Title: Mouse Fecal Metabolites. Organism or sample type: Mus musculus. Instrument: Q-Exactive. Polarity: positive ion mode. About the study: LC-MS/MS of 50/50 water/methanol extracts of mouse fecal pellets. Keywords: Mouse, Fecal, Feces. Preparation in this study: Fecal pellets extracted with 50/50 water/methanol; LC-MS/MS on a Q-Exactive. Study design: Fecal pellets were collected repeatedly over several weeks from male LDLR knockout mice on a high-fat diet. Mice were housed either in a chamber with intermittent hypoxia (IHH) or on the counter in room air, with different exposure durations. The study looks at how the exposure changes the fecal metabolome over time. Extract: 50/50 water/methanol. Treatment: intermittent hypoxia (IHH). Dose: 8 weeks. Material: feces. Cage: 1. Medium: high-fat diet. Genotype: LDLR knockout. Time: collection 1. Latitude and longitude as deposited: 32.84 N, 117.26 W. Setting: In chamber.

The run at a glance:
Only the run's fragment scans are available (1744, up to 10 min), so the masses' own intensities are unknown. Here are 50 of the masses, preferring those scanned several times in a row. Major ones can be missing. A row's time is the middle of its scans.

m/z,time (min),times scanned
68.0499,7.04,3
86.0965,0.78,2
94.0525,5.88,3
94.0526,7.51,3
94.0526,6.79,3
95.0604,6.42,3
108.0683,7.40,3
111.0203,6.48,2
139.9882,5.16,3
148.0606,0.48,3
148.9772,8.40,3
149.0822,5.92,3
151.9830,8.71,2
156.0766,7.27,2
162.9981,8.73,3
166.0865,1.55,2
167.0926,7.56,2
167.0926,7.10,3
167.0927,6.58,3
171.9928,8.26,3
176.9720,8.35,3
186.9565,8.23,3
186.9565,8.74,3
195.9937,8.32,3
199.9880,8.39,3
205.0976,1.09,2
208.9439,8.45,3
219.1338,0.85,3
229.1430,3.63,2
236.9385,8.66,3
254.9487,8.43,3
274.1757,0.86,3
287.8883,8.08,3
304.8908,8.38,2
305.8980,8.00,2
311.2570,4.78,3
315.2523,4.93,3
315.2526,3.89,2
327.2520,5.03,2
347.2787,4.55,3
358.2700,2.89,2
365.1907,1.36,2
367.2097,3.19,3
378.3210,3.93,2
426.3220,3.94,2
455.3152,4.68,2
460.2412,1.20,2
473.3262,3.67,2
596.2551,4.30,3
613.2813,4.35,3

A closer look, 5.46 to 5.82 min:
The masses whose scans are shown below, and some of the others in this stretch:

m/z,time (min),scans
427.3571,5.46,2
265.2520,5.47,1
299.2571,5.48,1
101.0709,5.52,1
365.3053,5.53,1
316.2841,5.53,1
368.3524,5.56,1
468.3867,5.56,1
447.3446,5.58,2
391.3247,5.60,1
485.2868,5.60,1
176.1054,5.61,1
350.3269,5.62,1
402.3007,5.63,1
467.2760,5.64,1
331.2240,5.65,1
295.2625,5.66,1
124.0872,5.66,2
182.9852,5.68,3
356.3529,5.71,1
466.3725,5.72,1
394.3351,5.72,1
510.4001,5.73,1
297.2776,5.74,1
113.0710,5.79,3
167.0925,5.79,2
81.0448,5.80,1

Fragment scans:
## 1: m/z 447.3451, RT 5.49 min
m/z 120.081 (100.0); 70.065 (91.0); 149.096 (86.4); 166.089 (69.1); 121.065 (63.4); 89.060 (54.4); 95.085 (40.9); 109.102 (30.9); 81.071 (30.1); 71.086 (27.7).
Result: Low-mass fragments fit 120.081 C8H10N+, 109.102 C8H13+, 95.085 C7H11+, 89.060 C4H9O2+, 81.071 C6H9+, 71.086 C5H11+, 70.065 C4H8N+. Possible markers: 120.081 (phenylalanine immonium), 89.060 (polyethylene glycol unit), 70.065 (proline immonium).

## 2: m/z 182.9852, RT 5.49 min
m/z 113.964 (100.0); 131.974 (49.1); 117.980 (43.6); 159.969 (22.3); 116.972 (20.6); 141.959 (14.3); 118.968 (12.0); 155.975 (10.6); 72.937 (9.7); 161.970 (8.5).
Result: Reads as inorganic or metal-containing ion. Estimated probability 0.80.

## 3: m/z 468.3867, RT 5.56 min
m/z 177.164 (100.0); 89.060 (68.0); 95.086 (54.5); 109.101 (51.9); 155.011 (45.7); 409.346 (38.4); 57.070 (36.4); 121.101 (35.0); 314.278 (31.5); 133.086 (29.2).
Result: Tentatively Hexaethylene glycol monododecyl ether, CCCCCCCCCCCCOCCOCCOCCOCCOCCOCCO or a related isomer (C24H50O7, [M+NH4]+). Estimated probability 0.59. Likely class: Organooxygen compounds. This scan alone may not settle the call.
Peak formulas, by exact mass:
- m/z 177.164 C13H21+
- m/z 121.101 C9H13+
- m/z 109.101 C8H13+
- m/z 95.086 C7H11+
- m/z 57.070 C4H9+

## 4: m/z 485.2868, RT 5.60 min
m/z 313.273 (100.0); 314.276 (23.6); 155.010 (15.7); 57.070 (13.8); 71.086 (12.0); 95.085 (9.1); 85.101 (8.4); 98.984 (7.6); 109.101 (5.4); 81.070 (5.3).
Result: C22H45O9P, [M+H]+: LPG 16:0 or an isomer (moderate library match).
Peak formulas, by exact mass:
- m/z 313.273 C19H37O3+ loss of C3H9O6P
- m/z 155.010 C3H8O5P+
- m/z 109.101 C8H13+

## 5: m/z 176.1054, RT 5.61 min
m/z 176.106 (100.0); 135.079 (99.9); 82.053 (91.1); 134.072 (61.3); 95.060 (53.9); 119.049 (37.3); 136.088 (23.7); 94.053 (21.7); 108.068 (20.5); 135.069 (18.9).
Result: Tentative composition C11H14NO+. This scan alone may not settle the call. Estimated probability 0.80.
Peak formulas, by exact mass:
- m/z 176.106 C11H14NO+ (precursor)
- m/z 135.079 C9H11O+ loss of C2H3N
- m/z 119.049 C8H7O+ loss of C3H7N

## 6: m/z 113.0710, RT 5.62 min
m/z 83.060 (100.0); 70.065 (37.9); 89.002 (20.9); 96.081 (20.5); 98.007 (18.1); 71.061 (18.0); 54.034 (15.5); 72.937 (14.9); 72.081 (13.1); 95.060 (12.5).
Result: Ion C5H9N2O+, likely [M+H]+ of C5H8N2O; structure open. Estimated probability 0.76.
Peak formulas, by exact mass:
- m/z 95.060 C5H7N2+ loss of H2O
- m/z 83.060 C4H7N2+ loss of CH2O
- m/z 71.061 C3H7N2+ loss of C2H2O
- m/z 70.065 C4H8N+ loss of HNCO
- m/z 54.034 C3H4N+ loss of C2H5NO

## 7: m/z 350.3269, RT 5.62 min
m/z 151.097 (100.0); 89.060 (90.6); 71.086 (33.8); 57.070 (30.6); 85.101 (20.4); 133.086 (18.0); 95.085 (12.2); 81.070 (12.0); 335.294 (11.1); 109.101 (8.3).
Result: Tentatively 2-[2-(2-tridecoxyethoxy)ethoxy]ethanol, CCCCCCCCCCCCCOCCOCCOCCO or a related isomer (C19H40O4, [M+NH4]+). Estimated probability 0.57. Likely class: Organooxygen compounds.
Peak formulas, by exact mass:
- m/z 151.097 C6H15O4+ loss of C13H29N
- m/z 109.101 C8H13+
- m/z 95.085 C7H11+
- m/z 85.101 C6H13+
- m/z 81.070 C6H9+
- m/z 71.086 C5H11+
- m/z 57.070 C4H9+

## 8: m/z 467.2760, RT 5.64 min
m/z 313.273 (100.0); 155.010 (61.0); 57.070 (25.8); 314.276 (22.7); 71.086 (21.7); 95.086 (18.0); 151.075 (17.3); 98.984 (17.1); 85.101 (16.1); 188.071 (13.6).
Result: Elutes with scan 4, and together they fit one molecule, C22H45O9P, as [M+H]+ there and [M+H-H2O]+ here. So this ion is probably C22H44O8P+.
Peak formulas, by exact mass:
- m/z 313.273 C19H37O3+ loss of C3H7O5P
- m/z 155.010 C3H8O5P+
- m/z 151.075 C9H11O2+
- m/z 98.984 H4O4P+
- m/z 95.086 C7H11+
- m/z 85.101 C6H13+
- m/z 71.086 C5H11+
- m/z 57.070 C4H9+

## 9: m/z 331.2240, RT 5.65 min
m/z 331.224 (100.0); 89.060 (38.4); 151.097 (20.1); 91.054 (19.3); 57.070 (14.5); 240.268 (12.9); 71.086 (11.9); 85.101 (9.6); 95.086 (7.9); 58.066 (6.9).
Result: Tentative composition C21H31O3+. Estimated probability 0.54.
Peak formulas, by exact mass:
- m/z 331.224 C21H31O3+ (precursor)
- m/z 95.086 C7H11+
- m/z 91.054 C7H7+
- m/z 85.101 C6H13+
- m/z 71.086 C5H11+
- m/z 57.070 C4H9+

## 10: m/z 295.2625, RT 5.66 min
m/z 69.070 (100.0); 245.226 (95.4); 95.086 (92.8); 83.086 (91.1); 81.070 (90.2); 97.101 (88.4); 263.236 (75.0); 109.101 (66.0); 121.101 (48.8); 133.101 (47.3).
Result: A weak lead: FA 18:1;O methyl ester, C19H36O3, [M+H-H2O]+. Estimated probability 0.66.
Peak formulas, by exact mass:
- m/z 263.236 C18H31O+ loss of CH4O
- m/z 245.226 C18H29+
- m/z 133.101 C10H13+
- m/z 121.101 C9H13+ loss of C10H22O2
- m/z 109.101 C8H13+ loss of C11H22O2
- m/z 97.101 C7H13+ loss of C12H22O2
- m/z 95.086 C7H11+
- m/z 83.086 C6H11+
- m/z 81.070 C6H9+
- m/z 69.070 C5H9+

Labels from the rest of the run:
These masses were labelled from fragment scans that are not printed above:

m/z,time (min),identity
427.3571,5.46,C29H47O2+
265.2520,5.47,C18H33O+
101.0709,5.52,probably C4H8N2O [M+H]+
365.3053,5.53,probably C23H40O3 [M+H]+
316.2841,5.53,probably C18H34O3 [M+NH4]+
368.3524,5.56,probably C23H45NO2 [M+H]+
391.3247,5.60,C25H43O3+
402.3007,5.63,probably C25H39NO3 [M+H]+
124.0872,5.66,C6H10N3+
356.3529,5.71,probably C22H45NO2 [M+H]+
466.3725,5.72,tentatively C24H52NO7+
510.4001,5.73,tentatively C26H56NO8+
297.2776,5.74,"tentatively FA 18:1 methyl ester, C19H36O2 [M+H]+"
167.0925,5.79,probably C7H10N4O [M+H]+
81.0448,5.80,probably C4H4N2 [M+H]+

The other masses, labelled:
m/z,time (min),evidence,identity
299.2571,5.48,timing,probably [M+H]+ of the molecule that gives 316.2841 (C18H34O3)
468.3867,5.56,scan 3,"tentatively Hexaethylene glycol monododecyl ether or an isomer, C24H50O7 [M+NH4]+, usually a lab contaminant"
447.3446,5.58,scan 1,unassigned
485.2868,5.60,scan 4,"tentatively LPG 16:0 or an isomer, C22H45O9P [M+H]+"
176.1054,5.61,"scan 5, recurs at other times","tentatively C11H14NO+ (perhaps background, or a peak's tail)"
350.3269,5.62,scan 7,"tentatively 2-[2-(2-tridecoxyethoxy)ethoxy]ethanol or an isomer, C19H40O4 [M+NH4]+, usually a lab contaminant"
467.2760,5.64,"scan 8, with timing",probably [M+H-H2O]+ of the molecule that gives 485.2868 (tentatively LPG 16:0 or an isomer)
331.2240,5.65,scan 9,tentatively C21H31O3+
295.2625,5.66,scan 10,"tentatively FA 18:1;O methyl ester, C19H36O3 [M+H-H2O]+"
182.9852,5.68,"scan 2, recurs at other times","probably an inorganic or metal-containing ion (perhaps background, or a peak's tail)"
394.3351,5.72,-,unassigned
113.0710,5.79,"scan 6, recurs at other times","probably C5H8N2O [M+H]+ (perhaps background, or a peak's tail)"

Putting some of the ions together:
- At 5.53 min, 2 masses probably come from one molecule, C18H34O3: 316.2841 [M+NH4]+ and 299.2571 [M+H]+.
- At 5.60 min, 2 masses probably come from one molecule, tentatively LPG 16:0 or an isomer (C22H45O9P): 485.2868 [M+H]+ and 467.2760 [M+H-H2O]+.